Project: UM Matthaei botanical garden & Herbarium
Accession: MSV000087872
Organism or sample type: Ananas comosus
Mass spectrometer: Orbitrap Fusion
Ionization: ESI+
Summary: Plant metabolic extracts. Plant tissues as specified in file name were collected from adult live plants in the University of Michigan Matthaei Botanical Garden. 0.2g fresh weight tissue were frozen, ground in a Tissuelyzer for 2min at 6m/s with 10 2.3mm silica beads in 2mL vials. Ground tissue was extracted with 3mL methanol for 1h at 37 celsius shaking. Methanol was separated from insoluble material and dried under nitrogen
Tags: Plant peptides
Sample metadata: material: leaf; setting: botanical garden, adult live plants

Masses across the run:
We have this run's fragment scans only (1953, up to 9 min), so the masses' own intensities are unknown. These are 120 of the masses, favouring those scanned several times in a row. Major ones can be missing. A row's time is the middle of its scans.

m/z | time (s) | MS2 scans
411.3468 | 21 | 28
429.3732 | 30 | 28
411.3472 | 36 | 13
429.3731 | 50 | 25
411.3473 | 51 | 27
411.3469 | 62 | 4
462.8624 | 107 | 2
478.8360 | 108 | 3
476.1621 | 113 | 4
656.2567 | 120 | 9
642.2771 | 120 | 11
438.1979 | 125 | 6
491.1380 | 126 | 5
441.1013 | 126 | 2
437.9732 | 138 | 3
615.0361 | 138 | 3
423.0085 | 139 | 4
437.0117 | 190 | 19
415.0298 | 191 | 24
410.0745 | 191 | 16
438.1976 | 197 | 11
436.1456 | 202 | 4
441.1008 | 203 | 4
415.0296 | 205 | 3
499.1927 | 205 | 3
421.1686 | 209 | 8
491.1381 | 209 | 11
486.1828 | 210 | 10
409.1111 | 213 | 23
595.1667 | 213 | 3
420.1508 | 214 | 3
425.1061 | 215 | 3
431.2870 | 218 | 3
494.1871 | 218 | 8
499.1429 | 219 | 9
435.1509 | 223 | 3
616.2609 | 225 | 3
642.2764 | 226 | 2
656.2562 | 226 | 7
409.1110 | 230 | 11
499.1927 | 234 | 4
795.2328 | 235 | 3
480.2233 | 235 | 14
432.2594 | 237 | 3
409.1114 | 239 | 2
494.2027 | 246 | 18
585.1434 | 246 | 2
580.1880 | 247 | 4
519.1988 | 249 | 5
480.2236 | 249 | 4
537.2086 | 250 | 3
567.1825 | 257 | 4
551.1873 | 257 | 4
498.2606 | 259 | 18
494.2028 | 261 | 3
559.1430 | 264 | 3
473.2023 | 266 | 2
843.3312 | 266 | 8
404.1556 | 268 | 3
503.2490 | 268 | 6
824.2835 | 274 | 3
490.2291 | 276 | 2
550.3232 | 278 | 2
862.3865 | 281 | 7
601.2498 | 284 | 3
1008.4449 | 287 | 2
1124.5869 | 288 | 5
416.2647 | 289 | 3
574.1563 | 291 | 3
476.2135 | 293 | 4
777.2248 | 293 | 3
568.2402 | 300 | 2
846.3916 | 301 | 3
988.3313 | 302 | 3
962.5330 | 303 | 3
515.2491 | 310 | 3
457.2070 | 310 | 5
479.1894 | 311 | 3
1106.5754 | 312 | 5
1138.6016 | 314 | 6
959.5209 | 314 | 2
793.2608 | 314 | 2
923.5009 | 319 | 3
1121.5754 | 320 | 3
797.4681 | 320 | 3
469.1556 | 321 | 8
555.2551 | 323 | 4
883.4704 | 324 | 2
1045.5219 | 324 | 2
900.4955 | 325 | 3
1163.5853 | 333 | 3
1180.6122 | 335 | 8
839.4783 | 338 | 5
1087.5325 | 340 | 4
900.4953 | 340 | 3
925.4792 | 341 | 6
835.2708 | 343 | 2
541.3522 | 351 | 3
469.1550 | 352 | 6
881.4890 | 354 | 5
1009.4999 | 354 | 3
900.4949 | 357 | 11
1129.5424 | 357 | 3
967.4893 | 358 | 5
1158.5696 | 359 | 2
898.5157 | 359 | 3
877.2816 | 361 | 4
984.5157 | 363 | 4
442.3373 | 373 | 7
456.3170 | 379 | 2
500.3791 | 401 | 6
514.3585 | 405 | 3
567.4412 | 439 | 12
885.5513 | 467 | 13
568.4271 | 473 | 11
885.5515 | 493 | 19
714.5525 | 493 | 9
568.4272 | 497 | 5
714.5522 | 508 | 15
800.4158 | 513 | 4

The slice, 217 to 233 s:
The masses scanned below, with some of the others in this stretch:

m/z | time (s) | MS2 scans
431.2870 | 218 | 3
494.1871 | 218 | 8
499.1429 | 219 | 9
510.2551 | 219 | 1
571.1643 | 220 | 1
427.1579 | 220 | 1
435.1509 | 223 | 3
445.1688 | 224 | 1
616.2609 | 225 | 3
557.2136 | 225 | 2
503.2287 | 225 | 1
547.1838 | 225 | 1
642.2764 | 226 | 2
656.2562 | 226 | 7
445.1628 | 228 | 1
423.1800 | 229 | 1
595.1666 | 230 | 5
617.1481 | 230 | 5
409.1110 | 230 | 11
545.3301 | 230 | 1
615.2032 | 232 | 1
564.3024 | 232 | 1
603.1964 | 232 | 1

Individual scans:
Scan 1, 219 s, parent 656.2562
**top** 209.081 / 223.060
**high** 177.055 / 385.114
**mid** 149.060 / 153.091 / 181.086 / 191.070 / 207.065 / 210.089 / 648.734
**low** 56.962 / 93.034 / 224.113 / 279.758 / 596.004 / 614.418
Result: Best ion formula, uncertain: C30H42NO15+. Estimated probability 0.57.
Assigned peaks: 149.060 = C9H9O2+; 153.091 = C9H13O2+; 177.055 = C10H9O3+; 181.086 = C10H13O3+; 191.070 = C11H11O3+; 207.065 = C11H11O4+; 209.081 = C11H13O4+; 210.089 = C11H14O4+•; 223.060 = C11H11O5+; 385.114 = C17H21O10+

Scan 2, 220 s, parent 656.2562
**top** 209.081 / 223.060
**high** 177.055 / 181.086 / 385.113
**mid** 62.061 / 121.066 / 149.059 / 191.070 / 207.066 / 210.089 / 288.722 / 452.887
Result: Likely formula C30H38O15 ([M+NH4]+, ion C30H42NO15+). Estimated probability 0.81.
Assigned peaks: 121.066 = C8H9O+; 177.055 = C10H9O3+; 181.086 = C10H13O3+; 191.070 = C11H11O3+; 207.066 = C11H11O4+; 209.081 = C11H13O4+; 223.060 = C11H11O5+; 385.113 = C17H21O10+

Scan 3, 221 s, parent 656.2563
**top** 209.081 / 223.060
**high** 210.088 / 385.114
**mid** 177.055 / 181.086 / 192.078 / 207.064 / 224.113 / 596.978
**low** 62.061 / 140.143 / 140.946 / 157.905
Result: Best ion formula, uncertain: C30H42NO15+. Estimated probability 0.57.
Assigned peaks: 177.055 = C10H9O3+; 181.086 = C10H13O3+; 207.064 = C11H11O4+; 209.081 = C11H13O4+; 210.088 = C11H14O4+•; 223.060 = C11H11O5+; 224.113 = C8H18NO6+; 385.114 = C17H21O10+

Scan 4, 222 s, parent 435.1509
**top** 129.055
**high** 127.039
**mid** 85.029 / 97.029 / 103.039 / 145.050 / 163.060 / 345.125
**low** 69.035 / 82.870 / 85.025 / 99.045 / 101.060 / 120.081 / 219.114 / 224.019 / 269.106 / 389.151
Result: Likely formula C18H26O12 ([M+H]+, ion C18H27O12+). Estimated probability 0.77.
Assigned peaks: 85.029 = C4H5O2+; 97.029 = C5H5O2+; 103.039 = C4H7O3+; 129.055 = C6H9O3+; 145.050 = C6H9O4+; 163.060 = C6H11O5+
Chance of each structure for C18H26O12 [M+H]+: 0.12 CC1=C(OC2OC(COC(=O)CC(C)(O)CC(=O)O)C(O)C(O)C2O)C(=O)C(C)O1 (in silico); 0.88 other

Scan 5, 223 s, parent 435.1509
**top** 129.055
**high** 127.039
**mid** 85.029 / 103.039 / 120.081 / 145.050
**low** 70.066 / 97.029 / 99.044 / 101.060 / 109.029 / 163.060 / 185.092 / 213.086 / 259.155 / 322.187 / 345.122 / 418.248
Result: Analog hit: Licoagroside B | Cc1occc(=O)c1OC1OC(COC(=O)CC(C)(O)CC(=O)O)C(O)C(O)C1O | [M+H]+ | delta +2.0157 | +H2. Likely C18H26O12, observed as [M+H]+. Treat the relationship as a lead only.
Assigned peaks: 85.029 = C4H5O2+; 97.029 = C5H5O2+; 99.044 = C5H7O2+; 101.060 = C5H9O2+; 103.039 = C4H7O3+; 109.029 = C6H5O2+; 129.055 = C6H9O3+; 145.050 = C6H9O4+; 163.060 = C6H11O5+

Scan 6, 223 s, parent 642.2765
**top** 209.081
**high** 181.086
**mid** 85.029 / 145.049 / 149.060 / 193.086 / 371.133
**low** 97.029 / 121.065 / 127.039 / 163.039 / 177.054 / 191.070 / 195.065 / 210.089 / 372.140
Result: Likely formula C30H40O14 ([M+NH4]+, ion C30H44NO14+). Estimated probability 0.86.
Assigned peaks: 85.029 = C4H5O2+; 145.049 = C6H9O4+; 149.060 = C9H9O2+; 181.086 = C10H13O3+; 193.086 = C11H13O3+; 209.081 = C11H13O4+; 371.133 = C17H23O9+

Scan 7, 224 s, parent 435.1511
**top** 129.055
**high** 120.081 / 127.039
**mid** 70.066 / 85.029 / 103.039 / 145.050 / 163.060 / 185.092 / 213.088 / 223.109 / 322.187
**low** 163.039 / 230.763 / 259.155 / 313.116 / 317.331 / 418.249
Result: By mass alone: 129.055 C6H9O3+, 120.081 C8H10N+, 103.039 C4H7O3+, 85.029 C4H5O2+, 70.066 C4H8N+. Possible markers: 120.081 (phenylalanine immonium). Candidate ion formulas, none certain: C19H23N4O8+, score 0.25. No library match.

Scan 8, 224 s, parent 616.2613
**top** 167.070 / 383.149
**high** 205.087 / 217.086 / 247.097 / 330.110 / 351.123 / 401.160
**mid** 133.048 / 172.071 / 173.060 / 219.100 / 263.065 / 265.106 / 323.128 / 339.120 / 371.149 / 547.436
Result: Likely formula C28H38O14 ([M+NH4]+, ion C28H42NO14+). Estimated probability 0.97. Likely class: Lignan glycosides.
Assigned peaks: 167.070 = C9H11O3+; 173.060 = C11H9O2+; 205.087 = C12H13O3+; 217.086 = C13H13O3+; 247.097 = C14H15O4+; 265.106 = C14H17O5+; 323.128 = C20H19O4+; 330.110 = C18H18O6+•

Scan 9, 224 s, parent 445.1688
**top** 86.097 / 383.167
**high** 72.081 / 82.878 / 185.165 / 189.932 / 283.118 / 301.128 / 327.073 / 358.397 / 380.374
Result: Mass differences fit C6H10O5 to 283.118. By mass alone: 86.097 C5H12N+, 72.081 C4H10N+. Possible markers: 86.097 (leucine or isoleucine immonium). No formula scored well. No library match.

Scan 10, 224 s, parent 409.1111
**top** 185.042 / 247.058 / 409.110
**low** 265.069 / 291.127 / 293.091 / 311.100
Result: Tentatively Sinapic acid O-glucoside, COc1cc(C=CC(=O)O)cc(OC)c1OC1OC(CO)C(O)C(O)C1O or a related isomer (C17H22O10, [M+Na]+). Estimated probability 0.50.
Assigned peaks: 185.042 = C6H10NaO5+; 247.058 = C11H12NaO5+ (C6H10O5 lost); 409.110 = precursor

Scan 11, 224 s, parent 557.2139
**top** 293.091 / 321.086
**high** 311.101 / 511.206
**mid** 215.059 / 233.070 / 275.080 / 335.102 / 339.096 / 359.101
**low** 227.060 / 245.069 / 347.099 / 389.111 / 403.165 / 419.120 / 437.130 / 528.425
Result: Candidate ion formulas, none certain: C28H33N2O10+, score 0.41. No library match.

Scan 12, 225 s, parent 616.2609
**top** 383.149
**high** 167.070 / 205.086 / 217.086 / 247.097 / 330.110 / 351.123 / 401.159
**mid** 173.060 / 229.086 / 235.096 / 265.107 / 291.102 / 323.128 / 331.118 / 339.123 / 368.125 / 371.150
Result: Likely formula C28H38O14 ([M+NH4]+, ion C28H42NO14+). Much of the strong signal is not assigned to this ion.

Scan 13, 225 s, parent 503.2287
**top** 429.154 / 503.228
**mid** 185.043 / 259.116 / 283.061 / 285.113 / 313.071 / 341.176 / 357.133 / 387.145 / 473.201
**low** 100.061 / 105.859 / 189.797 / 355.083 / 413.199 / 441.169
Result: Candidate ion formulas, none certain: C28H31N4O5+, score 0.11. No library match.

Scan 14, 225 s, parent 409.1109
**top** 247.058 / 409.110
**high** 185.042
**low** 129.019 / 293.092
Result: Likely formula C17H22O10 ([M+Na]+, ion C17H22NaO10+). Estimated probability 0.86.
Assigned peaks: 185.042 = C6H10NaO5+; 247.058 = C11H12NaO5+ (C6H10O5 lost); 409.110 = precursor
Chance of each structure for C17H22O10 [M+Na]+: 0.37 COOc1ccc(C=CC(=O)OC2OC(CO)C(O)C(O)C2O)cc1OC; 0.04 Sinapic acid O-glucoside, COc1cc(C=CC(=O)O)cc(OC)c1OC1OC(CO)C(O)C(O)C1O; 0.04 Sinapoylhexoside, COc1cc(C=CC(=O)OC2OC(CO)C(O)C(O)C2O)cc(OC)c1O; 0.55 other

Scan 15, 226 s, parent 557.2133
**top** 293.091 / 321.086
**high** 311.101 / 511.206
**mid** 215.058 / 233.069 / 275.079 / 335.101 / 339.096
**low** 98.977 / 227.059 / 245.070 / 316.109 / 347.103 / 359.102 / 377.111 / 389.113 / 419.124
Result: Best ion formula, uncertain: C28H33N2O10+. This scan alone may not settle the call. Estimated probability 0.68.
Assigned peaks: 293.091 = C14H15NO6+•; 311.101 = C17H15N2O4+; 321.086 = C18H13N2O4+; 335.101 = C19H15N2O4+; 511.206 = C27H31N2O8+ (CH2O2 lost)

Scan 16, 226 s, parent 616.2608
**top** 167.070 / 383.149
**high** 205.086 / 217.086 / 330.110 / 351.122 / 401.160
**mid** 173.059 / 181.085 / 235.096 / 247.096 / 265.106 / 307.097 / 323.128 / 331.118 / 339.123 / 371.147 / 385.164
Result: Likely formula C28H38O14 ([M+NH4]+, ion C28H42NO14+). Estimated probability 1.00.
Assigned peaks: 167.070 = C9H11O3+; 173.059 = C11H9O2+; 205.086 = C12H13O3+; 217.086 = C13H13O3+; 235.096 = C13H15O4+; 247.096 = C14H15O4+; 307.097 = C19H15O4+; 323.128 = C20H19O4+; 330.110 = C18H18O6+•; 331.118 = C18H19O6+

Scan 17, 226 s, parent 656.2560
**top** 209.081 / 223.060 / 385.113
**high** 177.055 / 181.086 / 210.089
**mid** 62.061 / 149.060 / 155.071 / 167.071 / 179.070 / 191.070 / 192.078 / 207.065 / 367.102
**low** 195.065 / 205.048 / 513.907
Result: Likely formula C30H38O15 ([M+NH4]+, ion C30H42NO15+). Estimated probability 0.82.
Assigned peaks: 149.060 = C9H9O2+; 155.071 = C8H11O3+; 167.071 = C9H11O3+; 177.055 = C10H9O3+; 179.070 = C10H11O3+; 181.086 = C10H13O3+; 191.070 = C11H11O3+; 207.065 = C11H11O4+; 209.081 = C11H13O4+; 210.089 = C11H14O4+•; 223.060 = C11H11O5+; 367.102 = C17H19O9+; 385.113 = C17H21O10+

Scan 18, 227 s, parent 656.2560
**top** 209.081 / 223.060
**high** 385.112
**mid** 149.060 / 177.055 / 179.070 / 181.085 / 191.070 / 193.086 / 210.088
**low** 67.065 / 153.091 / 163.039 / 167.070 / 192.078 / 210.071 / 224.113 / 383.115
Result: Best ion formula, uncertain: C30H42NO15+. Estimated probability 0.57.
Assigned peaks: 149.060 = C9H9O2+; 177.055 = C10H9O3+; 179.070 = C10H11O3+; 181.085 = C10H13O3+; 191.070 = C11H11O3+; 193.086 = C11H13O3+; 209.081 = C11H13O4+; 210.088 = C11H14O4+•; 223.060 = C11H11O5+; 385.112 = C17H21O10+

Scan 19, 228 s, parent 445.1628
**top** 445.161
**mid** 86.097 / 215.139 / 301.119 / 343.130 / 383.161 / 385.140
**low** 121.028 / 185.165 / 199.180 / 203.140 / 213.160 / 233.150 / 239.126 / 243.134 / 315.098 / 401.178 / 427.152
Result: Likely formula C17H30N2O8S ([M+Na]+, ion C17H30N2NaO8S+). Another ion of the same compound would help confirm this. Estimated probability 0.89.
Assigned peaks: 86.097 = C5H12N+; 121.028 = C7H5O2+; 185.165 = C10H21N2O+; 199.180 = C11H23N2O+; 203.140 = C9H19N2O3+; 213.160 = C11H21N2O2+; 215.139 = C10H19N2O3+; 233.150 = C10H21N2O4+; 239.126 = C11H20NaO4+; 243.134 = C11H19N2O4+; 315.098 = C11H20N2NaO5S+ (C6H10O3 lost); 343.130 = C13H24N2NaO5S+ (C4H6O3 lost); 383.161 = C16H28N2NaO5S+ (CH2O3 lost); 385.140 = C15H26N2NaO6S+ (C2H4O2 lost); 427.152 = C17H28N2NaO7S+ (H2O lost); 445.161 = precursor

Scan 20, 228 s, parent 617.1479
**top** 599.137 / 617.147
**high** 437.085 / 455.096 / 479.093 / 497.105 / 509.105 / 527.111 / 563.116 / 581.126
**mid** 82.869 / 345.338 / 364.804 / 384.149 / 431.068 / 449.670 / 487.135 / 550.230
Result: [M+Na]+ of C27H30O15, probably Vicenin 2, O=c1cc(-c2ccc(O)cc2)oc2c(C3OC(CO)C(O)C(O)C3O)c(O)c(C3OC(CO)C(O)C(O)C3O)c(O)c12. Estimated probability 0.80. Likely class: Flavonoids.
Assigned peaks: 437.085 = C21H18NaO9+ (C6H12O6 lost); 455.096 = C21H20NaO10+ (C6H10O5 lost); 479.093 = C23H20NaO10+ (C4H10O5 lost); 497.105 = C23H22NaO11+ (C4H8O4 lost); 509.105 = C24H22NaO11+ (C3H8O4 lost); 599.137 = C27H28NaO14+ (H2O lost); 617.147 = precursor
Chance of each structure for C27H30O15 [M+Na]+: 0.80 Vicenin 2, O=c1cc(-c2ccc(O)cc2)oc2c(C3OC(CO)C(O)C(O)C3O)c(O)c(C3OC(CO)C(O)C(O)C3O)c(O)c12; 0.04 O=c1c(-c2ccc(O)cc2)coc2c(C3OC(CO)C(O)C(O)C3O)c(O)c(C3OC(CO)C(O)C(O)C3O)c(O)c12; 0.16 other

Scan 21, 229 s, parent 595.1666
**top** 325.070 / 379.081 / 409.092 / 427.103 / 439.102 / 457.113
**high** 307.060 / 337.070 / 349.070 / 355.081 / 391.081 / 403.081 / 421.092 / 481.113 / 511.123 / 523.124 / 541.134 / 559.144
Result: Elutes with scan 20, and together they fit one molecule, C27H30O15, as [M+Na]+ there and [M+H]+ here. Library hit: Vicenin 2; C27H30O15; [M+H]+; O=c1cc(-c2ccc(O)cc2)oc2c(C3OC(CO)C(O)C(O)C3O)c(O)c(C3OC(CO)C(O)C(O)C3O)c(O)c12.
Assigned peaks: 307.060 = C18H11O5+; 325.070 = C18H13O6+; 337.070 = C19H13O6+; 355.081 = C19H15O7+; 427.103 = C22H19O9+ (C5H12O6 lost); 457.113 = C23H21O10+ (C4H10O5 lost); 481.113 = C25H21O10+; 511.123 = C26H23O11+; 523.124 = C27H23O11+; 541.134 = C27H25O12+ (3 H2O lost); 559.144 = C27H27O13+ (2 H2O lost)

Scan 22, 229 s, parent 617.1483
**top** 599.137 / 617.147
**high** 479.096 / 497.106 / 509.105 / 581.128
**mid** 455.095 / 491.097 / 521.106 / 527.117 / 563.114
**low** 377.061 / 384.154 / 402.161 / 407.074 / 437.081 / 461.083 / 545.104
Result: [M+Na]+ of C27H30O15, probably Vicenin 2, O=c1cc(-c2ccc(O)cc2)oc2c(C3OC(CO)C(O)C(O)C3O)c(O)c(C3OC(CO)C(O)C(O)C3O)c(O)c12. Estimated probability 0.83.
Assigned peaks: 455.095 = C21H20NaO10+ (C6H10O5 lost); 497.106 = C23H22NaO11+ (C4H8O4 lost); 509.105 = C24H22NaO11+ (C3H8O4 lost); 599.137 = C27H28NaO14+ (H2O lost); 617.147 = precursor
Chance of each structure for C27H30O15 [M+Na]+: 0.83 Vicenin 2, O=c1cc(-c2ccc(O)cc2)oc2c(C3OC(CO)C(O)C(O)C3O)c(O)c(C3OC(CO)C(O)C(O)C3O)c(O)c12; 0.04 O=c1c(-c2ccc(O)cc2)coc2c(C3OC(CO)C(O)C(O)C3O)c(O)c(C3OC(CO)C(O)C(O)C3O)c(O)c12; 0.13 other

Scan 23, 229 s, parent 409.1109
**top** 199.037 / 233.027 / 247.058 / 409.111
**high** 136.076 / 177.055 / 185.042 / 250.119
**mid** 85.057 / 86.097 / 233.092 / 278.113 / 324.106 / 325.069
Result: Mass differences fit C6H10O5 to 247.058. By mass alone: 136.076 C8H10NO+, 86.097 C5H12N+. Possible markers: 136.076 (tyrosine immonium). No formula scored well. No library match.

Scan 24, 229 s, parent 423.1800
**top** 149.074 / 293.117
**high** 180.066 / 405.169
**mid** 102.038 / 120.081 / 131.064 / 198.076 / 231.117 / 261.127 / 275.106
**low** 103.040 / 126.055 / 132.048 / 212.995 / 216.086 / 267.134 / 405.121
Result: Appears at about the same time as scan 19, and together they fit one molecule, C17H30N2O8S, as [M+Na]+ there and [M+H]+ here. So this ion is probably C17H31N2O8S+.
Assigned peaks: 102.038 = C4H8NS+; 120.081 = C8H10N+; 131.064 = C5H11N2S+; 149.074 = C5H13N2OS+; 180.066 = C9H10NO3+; 198.076 = C9H12NO4+; 231.117 = C10H19N2O2S+ (C7H12O6 lost); 261.127 = C11H21N2O3S+ (C6H10O5 lost); 275.106 = C11H19N2O4S+ (C6H12O4 lost); 293.117 = C11H21N2O5S+ (C6H10O3 lost); 405.169 = C17H29N2O7S+ (H2O lost)
Chance of each structure for C17H30N2O8S [M+H]+: 0.11 CC(C)(CO)C(O)C(=O)NCCC(=O)NCCSC(=O)CC(O)CCC(=O)O; 0.05 CC(O)(CC(=O)O)CC(=O)SCCNC(=O)CCNC(=O)C(O)C(C)(C)CO (in silico); 0.84 other

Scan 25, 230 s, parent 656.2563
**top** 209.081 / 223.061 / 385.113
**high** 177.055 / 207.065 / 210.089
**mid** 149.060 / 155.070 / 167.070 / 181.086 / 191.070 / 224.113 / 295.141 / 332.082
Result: Likely formula C30H38O15 ([M+NH4]+, ion C30H42NO15+). Estimated probability 0.82.
Assigned peaks: 149.060 = C9H9O2+; 155.070 = C8H11O3+; 167.070 = C9H11O3+; 177.055 = C10H9O3+; 181.086 = C10H13O3+; 191.070 = C11H11O3+; 207.065 = C11H11O4+; 209.081 = C11H13O4+; 210.089 = C11H14O4+•; 223.061 = C11H11O5+; 224.113 = C8H18NO6+; 332.082 = C9H18NO12+; 385.113 = C17H21O10+

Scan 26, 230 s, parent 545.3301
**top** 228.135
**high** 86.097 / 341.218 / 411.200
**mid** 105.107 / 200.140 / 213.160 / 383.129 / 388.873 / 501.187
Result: Best ion formula, uncertain: C24H45N6O8+. Estimated probability 0.51.
Assigned peaks: 86.097 = C5H12N+; 200.140 = C9H18N3O2+; 213.160 = C11H21N2O2+; 228.135 = C10H18N3O3+; 411.200 = C19H29N3O7+•
Chance of each structure for C24H44N6O8 [M+H]+: 0.05 CC(C)CC(NC(=O)C(NC(=O)C(N)CO)C(C)C)C(=O)NC(CCC(N)=O)C(=O)NC(C(=O)O)C(C)C; 0.05 CCC(C)C(NC(=O)C(N)CO)C(=O)NC(CCC(N)=O)C(=O)NC(C(=O)NC(C(=O)O)C(C)C)C(C)C (in silico); 0.90 other

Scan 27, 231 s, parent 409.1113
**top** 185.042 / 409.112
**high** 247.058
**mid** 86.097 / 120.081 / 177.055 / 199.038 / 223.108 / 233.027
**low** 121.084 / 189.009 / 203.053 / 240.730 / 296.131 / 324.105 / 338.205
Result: Mass differences fit C6H10O5 to 247.058. By mass alone: 120.081 C8H10N+, 86.097 C5H12N+. No formula scored well. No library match.

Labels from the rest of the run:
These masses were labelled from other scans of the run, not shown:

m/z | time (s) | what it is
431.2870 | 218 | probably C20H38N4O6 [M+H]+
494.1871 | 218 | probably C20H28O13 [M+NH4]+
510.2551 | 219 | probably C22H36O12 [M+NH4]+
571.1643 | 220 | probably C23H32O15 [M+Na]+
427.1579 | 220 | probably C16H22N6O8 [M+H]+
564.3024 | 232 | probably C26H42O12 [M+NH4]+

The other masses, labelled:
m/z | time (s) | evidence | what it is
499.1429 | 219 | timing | probably [M+Na]+ of the molecule that gives 494.1871 (C20H28O13)
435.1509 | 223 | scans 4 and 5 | probably C18H26O12 [M+H]+
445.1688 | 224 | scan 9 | unknown
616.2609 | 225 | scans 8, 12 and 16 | probably C28H38O14 [M+NH4]+
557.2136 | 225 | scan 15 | tentatively C28H33N2O10+
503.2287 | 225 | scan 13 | unknown
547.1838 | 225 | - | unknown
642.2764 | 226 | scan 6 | probably C30H40O14 [M+NH4]+
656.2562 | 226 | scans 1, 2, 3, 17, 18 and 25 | probably C30H38O15 [M+NH4]+
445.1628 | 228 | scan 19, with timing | probably [M+Na]+ of the molecule that gives 423.1800 (C17H30N2O8S)
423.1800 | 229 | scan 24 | probably C17H30N2O8S [M+H]+
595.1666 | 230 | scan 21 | putatively Vicenin 2, C27H30O15 [M+H]+
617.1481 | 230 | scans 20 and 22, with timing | probably [M+Na]+ of the molecule that gives 595.1666 (putatively Vicenin 2)
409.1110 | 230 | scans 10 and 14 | tentatively Sinapic acid O-glucoside or an isomer, C17H22O10 [M+Na]+
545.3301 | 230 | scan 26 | tentatively C24H45N6O8+
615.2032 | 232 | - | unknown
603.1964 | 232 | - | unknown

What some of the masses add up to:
- At 218 s, 2 masses probably come from one molecule, C20H28O13: 494.1871 [M+NH4]+ and 499.1429 [M+Na]+.
- At 229 s, 2 masses probably come from one molecule, C17H30N2O8S: 423.1800 [M+H]+ and 445.1628 [M+Na]+.
- At 230 s, 2 masses probably come from one molecule, putatively Vicenin 2 (C27H30O15): 595.1666 [M+H]+ and 617.1481 [M+Na]+.